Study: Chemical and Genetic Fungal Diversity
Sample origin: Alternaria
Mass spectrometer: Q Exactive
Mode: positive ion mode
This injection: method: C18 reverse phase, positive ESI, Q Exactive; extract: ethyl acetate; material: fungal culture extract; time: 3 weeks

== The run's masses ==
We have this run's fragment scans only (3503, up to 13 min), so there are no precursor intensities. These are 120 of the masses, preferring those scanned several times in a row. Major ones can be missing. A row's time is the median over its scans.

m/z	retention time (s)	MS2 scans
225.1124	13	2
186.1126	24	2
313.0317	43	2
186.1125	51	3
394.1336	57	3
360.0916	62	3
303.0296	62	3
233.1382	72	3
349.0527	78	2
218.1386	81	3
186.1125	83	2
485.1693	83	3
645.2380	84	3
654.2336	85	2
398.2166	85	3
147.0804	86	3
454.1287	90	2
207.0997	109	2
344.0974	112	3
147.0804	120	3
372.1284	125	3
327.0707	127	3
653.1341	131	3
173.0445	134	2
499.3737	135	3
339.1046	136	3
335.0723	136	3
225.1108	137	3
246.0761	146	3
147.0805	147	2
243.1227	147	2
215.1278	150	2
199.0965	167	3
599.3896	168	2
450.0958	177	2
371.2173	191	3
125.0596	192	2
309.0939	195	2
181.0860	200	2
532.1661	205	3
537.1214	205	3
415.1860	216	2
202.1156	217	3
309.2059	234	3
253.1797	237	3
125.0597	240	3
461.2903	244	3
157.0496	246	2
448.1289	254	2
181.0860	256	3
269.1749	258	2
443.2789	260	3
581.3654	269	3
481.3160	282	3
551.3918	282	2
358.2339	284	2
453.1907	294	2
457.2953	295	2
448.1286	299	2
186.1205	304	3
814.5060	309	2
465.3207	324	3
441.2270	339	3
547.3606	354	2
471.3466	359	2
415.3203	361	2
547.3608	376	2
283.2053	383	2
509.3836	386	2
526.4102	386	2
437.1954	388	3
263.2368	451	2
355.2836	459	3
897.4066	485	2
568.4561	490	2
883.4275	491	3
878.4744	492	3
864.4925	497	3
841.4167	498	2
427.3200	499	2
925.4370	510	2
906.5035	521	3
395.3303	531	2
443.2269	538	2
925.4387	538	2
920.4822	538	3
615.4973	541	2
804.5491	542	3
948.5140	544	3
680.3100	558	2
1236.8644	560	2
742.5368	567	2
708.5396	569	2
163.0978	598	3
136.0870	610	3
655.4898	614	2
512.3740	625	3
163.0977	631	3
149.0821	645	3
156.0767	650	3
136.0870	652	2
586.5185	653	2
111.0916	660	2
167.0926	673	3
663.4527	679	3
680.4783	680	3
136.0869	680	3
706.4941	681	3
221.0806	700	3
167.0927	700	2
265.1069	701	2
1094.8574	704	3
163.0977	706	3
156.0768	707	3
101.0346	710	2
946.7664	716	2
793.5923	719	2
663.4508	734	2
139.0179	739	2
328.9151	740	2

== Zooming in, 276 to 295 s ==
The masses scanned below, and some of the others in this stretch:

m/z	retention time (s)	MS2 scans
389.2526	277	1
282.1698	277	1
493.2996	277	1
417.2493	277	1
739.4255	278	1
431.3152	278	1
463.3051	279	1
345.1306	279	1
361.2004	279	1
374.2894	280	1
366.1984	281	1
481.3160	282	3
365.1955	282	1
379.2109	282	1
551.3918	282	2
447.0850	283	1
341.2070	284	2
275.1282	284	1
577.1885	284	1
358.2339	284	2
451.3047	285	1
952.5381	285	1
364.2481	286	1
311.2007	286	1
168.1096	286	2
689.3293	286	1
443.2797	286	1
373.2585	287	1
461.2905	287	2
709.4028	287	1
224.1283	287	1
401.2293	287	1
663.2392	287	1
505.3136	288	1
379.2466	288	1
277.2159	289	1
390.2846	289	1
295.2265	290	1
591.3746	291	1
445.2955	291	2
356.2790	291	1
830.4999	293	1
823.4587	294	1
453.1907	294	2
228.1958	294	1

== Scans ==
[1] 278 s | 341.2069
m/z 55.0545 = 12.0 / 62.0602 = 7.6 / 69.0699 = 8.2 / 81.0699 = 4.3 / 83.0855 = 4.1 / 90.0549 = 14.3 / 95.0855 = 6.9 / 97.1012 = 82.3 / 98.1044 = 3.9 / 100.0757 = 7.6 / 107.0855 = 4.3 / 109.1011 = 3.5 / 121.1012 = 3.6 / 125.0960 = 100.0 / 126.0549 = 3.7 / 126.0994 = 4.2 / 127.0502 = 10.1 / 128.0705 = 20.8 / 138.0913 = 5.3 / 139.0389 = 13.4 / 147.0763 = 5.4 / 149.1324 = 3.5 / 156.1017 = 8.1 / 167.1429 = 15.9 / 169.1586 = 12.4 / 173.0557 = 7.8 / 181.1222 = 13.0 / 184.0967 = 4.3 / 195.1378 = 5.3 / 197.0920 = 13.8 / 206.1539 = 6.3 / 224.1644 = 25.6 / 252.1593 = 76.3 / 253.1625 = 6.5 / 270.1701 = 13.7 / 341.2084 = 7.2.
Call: Best ion formula, uncertain: C17H29N2O5+.
Peak assignments: 55.0545 C4H7+; 62.0602 C2H8NO+; 69.0699 C5H9+; 81.0699 C6H9+; 83.0855 C6H11+; 90.0549 C3H8NO2+; 95.0855 C7H11+; 97.1012 C7H13+; 100.0757 C5H10NO+; 107.0855 C8H11+; 125.0960 C8H13O+; 127.0502 C5H7N2O2+; 128.0705 C6H10NO2+; 138.0913 C8H12NO+; 139.0389 C7H7O3+; 147.0763 C5H11N2O3+; 156.1017 C8H14NO2+; 167.1429 C11H19O+; 169.1586 C11H21O+; 173.0557 C6H9N2O4+; 181.1222 C11H17O2+; 184.0967 C9H14NO3+; 195.1378 C12H19O2+; 197.0920 C9H13N2O3+; 206.1539 C13H20NO+; 224.1644 C13H22NO2+; 252.1593 C14H22NO3+ loss of C3H7NO2; 270.1701 C14H24NO4+ loss of C3H5NO; 341.2084 precursor

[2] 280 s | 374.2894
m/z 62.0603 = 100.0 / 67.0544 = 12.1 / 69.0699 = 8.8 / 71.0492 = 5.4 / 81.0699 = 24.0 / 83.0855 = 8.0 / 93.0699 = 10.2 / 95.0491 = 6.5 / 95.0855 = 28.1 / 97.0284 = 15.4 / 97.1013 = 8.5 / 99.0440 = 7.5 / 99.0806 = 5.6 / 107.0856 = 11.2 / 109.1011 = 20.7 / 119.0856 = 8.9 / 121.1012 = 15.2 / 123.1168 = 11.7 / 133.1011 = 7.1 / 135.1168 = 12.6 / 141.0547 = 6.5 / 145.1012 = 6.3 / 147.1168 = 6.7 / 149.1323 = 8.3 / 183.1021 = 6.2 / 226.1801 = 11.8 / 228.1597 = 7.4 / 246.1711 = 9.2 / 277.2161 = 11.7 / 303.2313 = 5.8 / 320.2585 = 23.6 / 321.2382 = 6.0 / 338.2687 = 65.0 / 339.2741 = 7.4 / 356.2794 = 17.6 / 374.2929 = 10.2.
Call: C20H40NO5+; most likely C20H39NO5 as [M+H]+. No structure assigned.
Peak assignments: 62.0603 C2H8NO+; 67.0544 C5H7+; 69.0699 C5H9+; 71.0492 C4H7O+; 81.0699 C6H9+; 83.0855 C6H11+; 93.0699 C7H9+; 95.0491 C6H7O+; 95.0855 C7H11+; 97.0284 C5H5O2+; 97.1013 C7H13+; 99.0440 C5H7O2+; 99.0806 C6H11O+; 107.0856 C8H11+; 109.1011 C8H13+; 119.0856 C9H11+; 123.1168 C9H15+; 133.1011 C10H13+; 135.1168 C10H15+; 141.0547 C7H9O3+; 145.1012 C11H13+; 147.1168 C11H15+; 149.1323 C11H17+; 183.1021 C10H15O3+; 226.1801 C13H24NO2+; 228.1597 C12H22NO3+; 277.2161 C18H29O2+; 303.2313 C20H31O2+; 320.2585 C20H34NO2+ loss of 3 H2O; 338.2687 C20H36NO3+ loss of 2 H2O; 356.2794 C20H38NO4+ loss of H2O; 374.2929 precursor

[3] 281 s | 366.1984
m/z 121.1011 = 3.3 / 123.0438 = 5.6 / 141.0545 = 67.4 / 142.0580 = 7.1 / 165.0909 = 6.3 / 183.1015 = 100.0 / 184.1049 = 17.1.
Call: Best ion formula, uncertain: C20H29O6+. The selected precursor is its M+1 isotope peak.

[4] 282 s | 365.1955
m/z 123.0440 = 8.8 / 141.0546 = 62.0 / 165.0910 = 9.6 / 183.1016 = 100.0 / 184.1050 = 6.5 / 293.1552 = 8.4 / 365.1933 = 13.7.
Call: Composition C20H29O6+; not identified further.
Peak assignments: 123.0440 C7H7O2+; 141.0546 C7H9O3+; 165.0910 C10H13O2+; 183.1016 C10H15O3+; 365.1933 precursor

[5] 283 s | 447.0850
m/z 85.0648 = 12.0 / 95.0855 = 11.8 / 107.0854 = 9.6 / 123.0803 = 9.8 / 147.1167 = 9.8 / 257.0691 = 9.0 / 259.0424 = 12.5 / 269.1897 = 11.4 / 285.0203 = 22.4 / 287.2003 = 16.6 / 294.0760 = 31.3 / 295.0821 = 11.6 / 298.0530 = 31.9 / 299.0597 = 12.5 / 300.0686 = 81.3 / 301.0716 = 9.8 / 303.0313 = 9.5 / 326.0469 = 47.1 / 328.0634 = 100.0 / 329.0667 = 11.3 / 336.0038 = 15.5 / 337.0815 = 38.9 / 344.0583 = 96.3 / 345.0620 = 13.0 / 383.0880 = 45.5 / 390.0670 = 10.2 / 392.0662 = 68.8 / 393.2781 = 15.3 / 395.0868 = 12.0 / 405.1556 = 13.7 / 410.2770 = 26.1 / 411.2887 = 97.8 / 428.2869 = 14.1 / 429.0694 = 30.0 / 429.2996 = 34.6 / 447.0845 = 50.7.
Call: C20H19N2O8S+; most likely C20H18N2O8S as [M+H]+. No structure assigned.
Peak assignments: 85.0648 C5H9O+; 95.0855 C7H11+; 107.0854 C8H11+; 123.0803 C8H11O+; 259.0424 C14H11O3S+; 294.0760 C17H12NO4+; 298.0530 C16H12NO3S+; 300.0686 C16H14NO3S+; 303.0313 C15H11O5S+; 326.0469 C17H12NO4S+; 328.0634 C17H14NO4S+; 336.0038 C13H8N2O7S+•; 337.0815 C18H13N2O5+; 344.0583 C17H14NO5S+; 383.0880 C19H15N2O7+ loss of CH4OS; 392.0662 C17H16N2O7S+•; 395.0868 C20H15N2O7+; 447.0845 precursor

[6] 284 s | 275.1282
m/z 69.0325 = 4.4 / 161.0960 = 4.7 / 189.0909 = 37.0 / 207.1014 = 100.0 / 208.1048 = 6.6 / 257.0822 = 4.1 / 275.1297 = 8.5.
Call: Composition C16H19O4+; not identified further. Possibly formed in the source.
Peak assignments: 161.0960 C11H13O+; 189.0909 C12H13O2+ loss of C4H6O2; 207.1014 C12H15O3+ loss of C4H4O; 275.1297 precursor

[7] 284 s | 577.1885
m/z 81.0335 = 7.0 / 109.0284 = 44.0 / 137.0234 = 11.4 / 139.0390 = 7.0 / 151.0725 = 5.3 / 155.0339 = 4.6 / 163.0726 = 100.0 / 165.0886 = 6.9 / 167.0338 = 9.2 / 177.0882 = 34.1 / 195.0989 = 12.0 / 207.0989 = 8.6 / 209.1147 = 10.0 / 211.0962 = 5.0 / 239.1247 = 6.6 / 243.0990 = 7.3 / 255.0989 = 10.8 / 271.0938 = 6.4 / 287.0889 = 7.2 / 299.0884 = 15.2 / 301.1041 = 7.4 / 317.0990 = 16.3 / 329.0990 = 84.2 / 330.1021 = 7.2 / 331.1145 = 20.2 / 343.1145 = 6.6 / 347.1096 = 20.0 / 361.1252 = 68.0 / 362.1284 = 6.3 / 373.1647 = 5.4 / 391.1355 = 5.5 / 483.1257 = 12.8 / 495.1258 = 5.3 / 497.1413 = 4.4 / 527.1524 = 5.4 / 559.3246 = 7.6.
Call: Fragments with one fitting formula: 139.0390 C7H7O3+, 109.0284 C6H5O2+, 81.0335 C5H5O+. Formula candidates: C26H34NaO13+ 0.42. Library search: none.

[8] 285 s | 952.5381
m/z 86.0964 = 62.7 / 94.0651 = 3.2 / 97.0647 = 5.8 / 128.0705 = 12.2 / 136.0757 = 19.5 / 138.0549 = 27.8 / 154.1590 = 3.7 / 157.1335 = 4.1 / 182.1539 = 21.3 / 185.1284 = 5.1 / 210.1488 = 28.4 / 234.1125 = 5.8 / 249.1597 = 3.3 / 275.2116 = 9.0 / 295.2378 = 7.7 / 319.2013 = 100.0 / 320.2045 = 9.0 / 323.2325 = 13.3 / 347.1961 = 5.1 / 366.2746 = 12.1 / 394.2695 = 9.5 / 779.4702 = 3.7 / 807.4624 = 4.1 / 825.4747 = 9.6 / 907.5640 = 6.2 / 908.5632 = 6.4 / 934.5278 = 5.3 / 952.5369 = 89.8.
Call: Fragments with one fitting formula: 138.0549 C7H8NO2+, 136.0757 C8H10NO+, 128.0705 C6H10NO2+, 97.0647 C6H9O+, 86.0964 C5H12N+. No formula scored well. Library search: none.

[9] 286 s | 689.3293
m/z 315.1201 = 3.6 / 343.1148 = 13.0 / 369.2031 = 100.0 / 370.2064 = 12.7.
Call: Best ion formula, uncertain: C38H50NaO10+. This ion alone may not settle the call.
Peak assignments: 343.1148 C17H20NaO6+; 369.2031 C21H30NaO4+

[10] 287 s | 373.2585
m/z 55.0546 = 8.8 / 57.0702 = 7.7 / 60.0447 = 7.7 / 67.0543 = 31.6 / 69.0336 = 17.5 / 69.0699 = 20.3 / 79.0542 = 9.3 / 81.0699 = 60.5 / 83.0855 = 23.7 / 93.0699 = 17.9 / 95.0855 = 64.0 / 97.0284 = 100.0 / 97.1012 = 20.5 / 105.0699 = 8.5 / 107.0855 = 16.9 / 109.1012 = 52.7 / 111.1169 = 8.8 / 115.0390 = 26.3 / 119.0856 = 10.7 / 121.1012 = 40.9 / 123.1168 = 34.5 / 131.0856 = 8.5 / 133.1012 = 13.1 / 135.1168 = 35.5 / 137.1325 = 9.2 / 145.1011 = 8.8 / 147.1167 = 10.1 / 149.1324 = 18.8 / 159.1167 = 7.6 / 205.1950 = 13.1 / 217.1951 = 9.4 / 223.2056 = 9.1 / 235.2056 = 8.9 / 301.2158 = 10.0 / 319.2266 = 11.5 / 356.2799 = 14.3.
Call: C20H37O6+; most likely C20H36O6 as [M+H]+. No structure assigned.
Peak assignments: 55.0546 C4H7+; 57.0702 C4H9+; 67.0543 C5H7+; 69.0336 C4H5O+; 69.0699 C5H9+; 79.0542 C6H7+; 81.0699 C6H9+; 83.0855 C6H11+; 93.0699 C7H9+; 95.0855 C7H11+; 97.0284 C5H5O2+; 97.1012 C7H13+; 105.0699 C8H9+; 107.0855 C8H11+; 109.1012 C8H13+; 111.1169 C8H15+; 115.0390 C5H7O3+; 119.0856 C9H11+; 123.1168 C9H15+; 131.0856 C10H11+; 133.1012 C10H13+; 135.1168 C10H15+; 137.1325 C10H17+; 145.1011 C11H13+; 147.1167 C11H15+; 149.1324 C11H17+; 159.1167 C12H15+; 205.1950 C15H25+; 223.2056 C15H27O+; 235.2056 C16H27O+; 301.2158 C20H29O2+; 319.2266 C20H31O3+ loss of 3 H2O

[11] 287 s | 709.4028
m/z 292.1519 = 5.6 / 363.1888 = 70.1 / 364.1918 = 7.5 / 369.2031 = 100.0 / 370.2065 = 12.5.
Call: Formula candidates: C38H58N2NaO9+ 0.33. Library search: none.

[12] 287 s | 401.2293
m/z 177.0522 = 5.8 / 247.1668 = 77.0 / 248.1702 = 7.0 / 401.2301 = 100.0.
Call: C22H34NaO5+; most likely C22H34O5 as [M+Na]+. No structure assigned. Class: Prenol lipids.
Structure candidates for C22H34O5 [M+Na]+, most likely first: Tricycloalternarene 7b, COC1CCC2=C(CC3C(C(C)CCC(O)C(C)(C)O)=CCC3(C)O2)C1=O, p=0.09; Tricycloalternarene 7a, COC1CCC(=O)C2=C1OC1(C)CC=C(C(C)CCC(O)C(C)(C)O)C1C2, p=0.07; none of these, p=0.84
Peak assignments: 177.0522 C8H10NaO3+; 247.1668 C14H24NaO2+; 401.2301 precursor

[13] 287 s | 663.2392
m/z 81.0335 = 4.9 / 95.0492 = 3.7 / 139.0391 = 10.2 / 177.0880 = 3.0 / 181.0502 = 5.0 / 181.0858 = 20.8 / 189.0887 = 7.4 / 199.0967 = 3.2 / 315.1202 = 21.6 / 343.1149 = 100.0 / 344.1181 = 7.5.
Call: C34H40NaO12+; most likely C17H20O6 as [2M+Na]+. No structure assigned. This ion alone may not settle the call.
Peak assignments: 81.0335 C5H5O+; 139.0391 C7H7O3+; 181.0502 C9H9O4+; 181.0858 C10H13O3+; 189.0887 C10H14NaO2+; 315.1202 C16H20NaO5+; 343.1149 C17H20NaO6+

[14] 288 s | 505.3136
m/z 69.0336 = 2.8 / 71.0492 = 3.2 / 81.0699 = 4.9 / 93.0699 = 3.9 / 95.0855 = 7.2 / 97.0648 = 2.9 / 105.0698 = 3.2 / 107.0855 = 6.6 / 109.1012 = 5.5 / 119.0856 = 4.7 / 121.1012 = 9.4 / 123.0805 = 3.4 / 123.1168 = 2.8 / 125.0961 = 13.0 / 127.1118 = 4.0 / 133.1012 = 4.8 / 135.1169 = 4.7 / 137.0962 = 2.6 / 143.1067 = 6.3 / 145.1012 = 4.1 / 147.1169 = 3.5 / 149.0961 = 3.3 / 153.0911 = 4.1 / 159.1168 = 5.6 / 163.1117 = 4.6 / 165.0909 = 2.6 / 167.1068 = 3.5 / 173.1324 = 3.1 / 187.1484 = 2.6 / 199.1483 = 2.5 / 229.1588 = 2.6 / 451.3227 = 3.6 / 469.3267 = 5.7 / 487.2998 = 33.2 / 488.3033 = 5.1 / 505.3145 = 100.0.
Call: C27H46NaO7+; most likely C27H46O7 as [M+Na]+. No structure assigned. Class: Steroids and steroid derivatives.
Peak assignments: 69.0336 C4H5O+; 71.0492 C4H7O+; 81.0699 C6H9+; 93.0699 C7H9+; 95.0855 C7H11+; 97.0648 C6H9O+; 105.0698 C8H9+; 107.0855 C8H11+; 109.1012 C8H13+; 119.0856 C9H11+; 123.0805 C8H11O+; 123.1168 C9H15+; 125.0961 C8H13O+; 127.1118 C8H15O+; 133.1012 C10H13+; 135.1169 C10H15+; 137.0962 C9H13O+; 143.1067 C8H15O2+; 145.1012 C11H13+; 147.1169 C11H15+; 149.0961 C10H13O+; 153.0911 C9H13O2+; 159.1168 C12H15+; 163.1117 C11H15O+; 165.0909 C10H13O2+; 167.1068 C10H15O2+; 173.1324 C13H17+; 187.1484 C14H19+; 199.1483 C15H19+; 229.1588 C16H21O+; 505.3145 precursor

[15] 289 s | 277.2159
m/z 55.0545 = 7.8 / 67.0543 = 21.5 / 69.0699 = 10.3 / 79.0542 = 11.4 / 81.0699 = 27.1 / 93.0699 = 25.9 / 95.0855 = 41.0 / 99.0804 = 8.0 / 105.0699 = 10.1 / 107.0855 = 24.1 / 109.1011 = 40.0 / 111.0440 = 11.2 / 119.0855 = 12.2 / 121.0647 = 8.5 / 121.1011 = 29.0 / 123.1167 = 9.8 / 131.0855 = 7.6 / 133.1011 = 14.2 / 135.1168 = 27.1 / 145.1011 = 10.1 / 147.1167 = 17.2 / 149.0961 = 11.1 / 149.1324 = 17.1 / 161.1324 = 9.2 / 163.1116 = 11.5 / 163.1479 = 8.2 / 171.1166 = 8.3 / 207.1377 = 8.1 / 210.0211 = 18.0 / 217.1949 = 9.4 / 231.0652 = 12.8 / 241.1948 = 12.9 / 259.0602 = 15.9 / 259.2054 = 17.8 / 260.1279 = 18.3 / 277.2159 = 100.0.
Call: Composition C18H29O2+; not identified further.
Peak assignments: 55.0545 C4H7+; 67.0543 C5H7+; 69.0699 C5H9+; 79.0542 C6H7+; 81.0699 C6H9+; 93.0699 C7H9+; 95.0855 C7H11+; 99.0804 C6H11O+; 105.0699 C8H9+; 107.0855 C8H11+; 109.1011 C8H13+; 111.0440 C6H7O2+; 119.0855 C9H11+; 121.0647 C8H9O+; 123.1167 C9H15+; 131.0855 C10H11+; 133.1011 C10H13+; 135.1168 C10H15+; 145.1011 C11H13+; 147.1167 C11H15+; 149.0961 C10H13O+; 149.1324 C11H17+; 161.1324 C12H17+; 163.1116 C11H15O+; 163.1479 C12H19+; 207.1377 C13H19O2+ loss of C5H10; 217.1949 C16H25+ loss of C2H4O2; 241.1948 C18H25+ loss of 2 H2O; 259.2054 C18H27O+ loss of H2O; 277.2159 precursor

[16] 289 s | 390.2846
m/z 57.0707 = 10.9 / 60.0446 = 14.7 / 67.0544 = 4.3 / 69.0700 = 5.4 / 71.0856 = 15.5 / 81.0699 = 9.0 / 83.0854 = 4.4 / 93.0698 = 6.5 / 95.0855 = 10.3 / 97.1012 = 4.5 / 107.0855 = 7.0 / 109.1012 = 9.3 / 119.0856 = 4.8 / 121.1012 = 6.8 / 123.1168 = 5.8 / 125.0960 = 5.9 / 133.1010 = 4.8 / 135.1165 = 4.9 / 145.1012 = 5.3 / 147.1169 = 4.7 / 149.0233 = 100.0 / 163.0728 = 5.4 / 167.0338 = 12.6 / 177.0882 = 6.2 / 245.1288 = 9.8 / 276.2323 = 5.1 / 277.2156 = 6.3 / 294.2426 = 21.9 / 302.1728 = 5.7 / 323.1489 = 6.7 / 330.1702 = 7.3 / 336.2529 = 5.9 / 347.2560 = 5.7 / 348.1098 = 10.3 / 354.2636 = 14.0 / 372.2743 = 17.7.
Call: Appears at about the same time as scan 10, and the two masses fit one molecule, C20H36O6, as [M+H]+ there and [M+NH4]+ here. The ion is then C20H40NO6+.
Structure candidates for C20H39NO6 [M+H]+, most likely first: O=C(CCCCO)CCCCCCCCCC(O)C1NC(CO)C(O)C1O (in silico), p=0.09; sphingofungin B, CCCCCCC(O)CCCCCCC=CC(O)C(O)C(O)C(N)C(=O)O, p=0.04; none of these, p=0.87
Peak assignments: 57.0707 C4H9+; 60.0446 C2H6NO+; 67.0544 C5H7+; 69.0700 C5H9+; 71.0856 C5H11+; 81.0699 C6H9+; 83.0854 C6H11+; 93.0698 C7H9+; 95.0855 C7H11+; 97.1012 C7H13+; 107.0855 C8H11+; 109.1012 C8H13+; 119.0856 C9H11+; 123.1168 C9H15+; 125.0960 C8H13O+; 133.1010 C10H13+; 135.1165 C10H15+; 145.1012 C11H13+; 147.1169 C11H15+; 149.0233 C8H5O3+; 167.0338 C8H7O4+; 276.2323 C18H30NO+; 277.2156 C18H29O2+; 294.2426 C18H32NO2+; 336.2529 C20H34NO3+ loss of 3 H2O; 354.2636 C20H36NO4+ loss of 2 H2O; 372.2743 C20H38NO5+ loss of H2O

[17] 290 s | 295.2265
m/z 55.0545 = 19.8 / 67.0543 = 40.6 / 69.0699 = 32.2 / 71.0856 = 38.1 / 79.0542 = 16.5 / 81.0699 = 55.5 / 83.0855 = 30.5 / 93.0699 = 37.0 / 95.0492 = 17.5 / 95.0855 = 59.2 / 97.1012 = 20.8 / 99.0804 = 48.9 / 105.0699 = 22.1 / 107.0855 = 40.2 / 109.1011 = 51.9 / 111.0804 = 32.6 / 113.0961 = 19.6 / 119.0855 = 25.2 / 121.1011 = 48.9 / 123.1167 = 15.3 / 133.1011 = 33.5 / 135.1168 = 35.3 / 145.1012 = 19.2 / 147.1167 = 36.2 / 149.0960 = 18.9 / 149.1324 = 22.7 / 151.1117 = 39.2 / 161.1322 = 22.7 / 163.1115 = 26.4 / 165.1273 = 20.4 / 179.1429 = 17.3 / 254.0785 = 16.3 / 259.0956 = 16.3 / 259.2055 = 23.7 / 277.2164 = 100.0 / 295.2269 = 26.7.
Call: Composition C18H31O3+; not identified further.
Peak assignments: 55.0545 C4H7+; 67.0543 C5H7+; 69.0699 C5H9+; 71.0856 C5H11+; 79.0542 C6H7+; 81.0699 C6H9+; 83.0855 C6H11+; 93.0699 C7H9+; 95.0492 C6H7O+; 95.0855 C7H11+; 97.1012 C7H13+; 99.0804 C6H11O+; 105.0699 C8H9+; 107.0855 C8H11+; 109.1011 C8H13+; 111.0804 C7H11O+; 113.0961 C7H13O+; 119.0855 C9H11+; 123.1167 C9H15+; 133.1011 C10H13+; 135.1168 C10H15+; 145.1012 C11H13+; 147.1167 C11H15+; 149.0960 C10H13O+; 149.1324 C11H17+; 151.1117 C10H15O+; 161.1322 C12H17+; 163.1115 C11H15O+; 165.1273 C11H17O+; 179.1429 C12H19O+; 259.2055 C18H27O+ loss of 2 H2O; 277.2164 C18H29O2+ loss of H2O; 295.2269 precursor

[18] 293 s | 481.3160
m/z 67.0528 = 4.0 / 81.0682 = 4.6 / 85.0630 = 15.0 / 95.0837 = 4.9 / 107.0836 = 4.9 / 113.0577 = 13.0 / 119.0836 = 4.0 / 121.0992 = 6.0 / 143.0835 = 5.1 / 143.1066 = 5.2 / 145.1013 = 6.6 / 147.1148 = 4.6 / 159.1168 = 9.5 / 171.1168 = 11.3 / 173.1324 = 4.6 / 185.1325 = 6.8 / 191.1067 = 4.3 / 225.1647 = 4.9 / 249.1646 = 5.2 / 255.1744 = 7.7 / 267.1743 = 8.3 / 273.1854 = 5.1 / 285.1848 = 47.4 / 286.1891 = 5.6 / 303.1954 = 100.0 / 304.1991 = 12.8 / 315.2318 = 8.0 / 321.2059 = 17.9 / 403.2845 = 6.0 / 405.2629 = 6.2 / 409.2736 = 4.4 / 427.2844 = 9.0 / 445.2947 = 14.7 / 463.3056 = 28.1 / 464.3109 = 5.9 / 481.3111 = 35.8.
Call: C27H45O7+; most likely C27H44O7 as [M+H]+. No structure assigned. Class: Steroids and steroid derivatives.
Peak assignments: 143.1066 C8H15O2+; 145.1013 C11H13+; 159.1168 C12H15+; 171.1168 C13H15+; 173.1324 C13H17+; 185.1325 C14H17+; 191.1067 C12H15O2+; 249.1646 C19H21+; 255.1744 C18H23O+; 273.1854 C18H25O2+; 303.1954 C19H27O3+; 315.2318 C21H31O2+; 321.2059 C19H29O4+; 403.2845 C25H39O4+ loss of C2H6O3; 405.2629 C24H37O5+ loss of C3H8O2; 409.2736 C27H37O3+; 427.2844 C27H39O4+ loss of 3 H2O; 445.2947 C27H41O5+ loss of 2 H2O; 463.3056 C27H43O6+ loss of H2O; 481.3111 precursor

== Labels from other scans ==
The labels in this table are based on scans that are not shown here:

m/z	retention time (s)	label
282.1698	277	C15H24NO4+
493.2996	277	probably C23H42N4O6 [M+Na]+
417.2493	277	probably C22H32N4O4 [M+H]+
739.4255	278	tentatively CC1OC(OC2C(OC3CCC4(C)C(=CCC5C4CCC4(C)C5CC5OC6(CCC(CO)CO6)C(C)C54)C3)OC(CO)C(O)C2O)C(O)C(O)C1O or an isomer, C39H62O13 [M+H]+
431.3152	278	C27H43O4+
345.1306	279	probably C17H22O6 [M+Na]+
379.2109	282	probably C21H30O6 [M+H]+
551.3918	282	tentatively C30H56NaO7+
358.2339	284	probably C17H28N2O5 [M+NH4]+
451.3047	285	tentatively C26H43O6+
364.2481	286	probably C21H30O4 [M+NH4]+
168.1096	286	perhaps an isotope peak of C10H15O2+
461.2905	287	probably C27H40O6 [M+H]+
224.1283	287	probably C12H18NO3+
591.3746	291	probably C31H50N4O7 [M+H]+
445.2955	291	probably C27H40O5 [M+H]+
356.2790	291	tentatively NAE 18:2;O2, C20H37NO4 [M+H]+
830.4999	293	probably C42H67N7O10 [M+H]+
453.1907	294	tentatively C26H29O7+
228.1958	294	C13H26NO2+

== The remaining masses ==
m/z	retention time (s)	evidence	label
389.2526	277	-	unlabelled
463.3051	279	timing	probably [M+H-H2O]+ of the molecule that gives 481.3160 (C27H44O7)
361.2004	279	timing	probably [M+H-H2O]+ of the molecule that gives 379.2109 (C21H30O6)
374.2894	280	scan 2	probably C20H39NO5 [M+H]+
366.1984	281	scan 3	perhaps an isotope peak of C20H29O6+
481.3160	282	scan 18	probably C27H44O7 [M+H]+
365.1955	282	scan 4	C20H29O6+
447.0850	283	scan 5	probably C20H18N2O8S [M+H]+
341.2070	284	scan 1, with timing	probably [M+H]+ of the molecule that gives 358.2339 (C17H28N2O5)
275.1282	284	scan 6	probably C16H19O4+
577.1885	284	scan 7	unlabelled
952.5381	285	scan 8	unlabelled
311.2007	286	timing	probably [M+H-2H2O]+ of the molecule that gives 364.2481 (C21H30O4)
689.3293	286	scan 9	tentatively C38H50NaO10+
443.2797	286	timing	probably [M+H-H2O]+ of the molecule that gives 461.2905 (C27H40O6)
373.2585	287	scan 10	probably C20H36O6 [M+H]+
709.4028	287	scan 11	unlabelled
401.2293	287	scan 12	probably C22H34O5 [M+Na]+
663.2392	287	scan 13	probably C17H20O6 [2M+Na]+
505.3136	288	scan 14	probably C27H46O7 [M+Na]+
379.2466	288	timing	probably [M+H]+ of the molecule that gives 401.2293 (C22H34O5)
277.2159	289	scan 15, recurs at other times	C18H29O2+ (perhaps background, or a peak's tail)
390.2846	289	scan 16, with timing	probably [M+NH4]+ of the molecule that gives 373.2585 (C20H36O6)
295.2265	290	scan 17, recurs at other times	C18H31O3+ (perhaps background, or a peak's tail)
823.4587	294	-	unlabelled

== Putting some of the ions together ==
- At 282 s, 2 masses probably come from one molecule, C27H44O7: 481.3160 [M+H]+ and 463.3051 [M+H-H2O]+.
- At 282 s, 2 masses probably come from one molecule, C21H30O6: 379.2109 [M+H]+ and 361.2004 [M+H-H2O]+.
- At 284 s, 2 masses probably come from one molecule, C17H28N2O5: 358.2339 [M+NH4]+ and 341.2070 [M+H]+.
- At 286 s, 2 masses probably come from one molecule, C21H30O4: 364.2481 [M+NH4]+ and 311.2007 [M+H-2H2O]+.
- At 287 s, 2 masses probably come from one molecule, C20H36O6: 373.2585 [M+H]+ and 390.2846 [M+NH4]+.
- At 287 s, 2 masses probably come from one molecule, C27H40O6: 461.2905 [M+H]+ and 443.2797 [M+H-H2O]+.
- At 287 s, 2 masses probably come from one molecule, C22H34O5: 401.2293 [M+Na]+ and 379.2466 [M+H]+.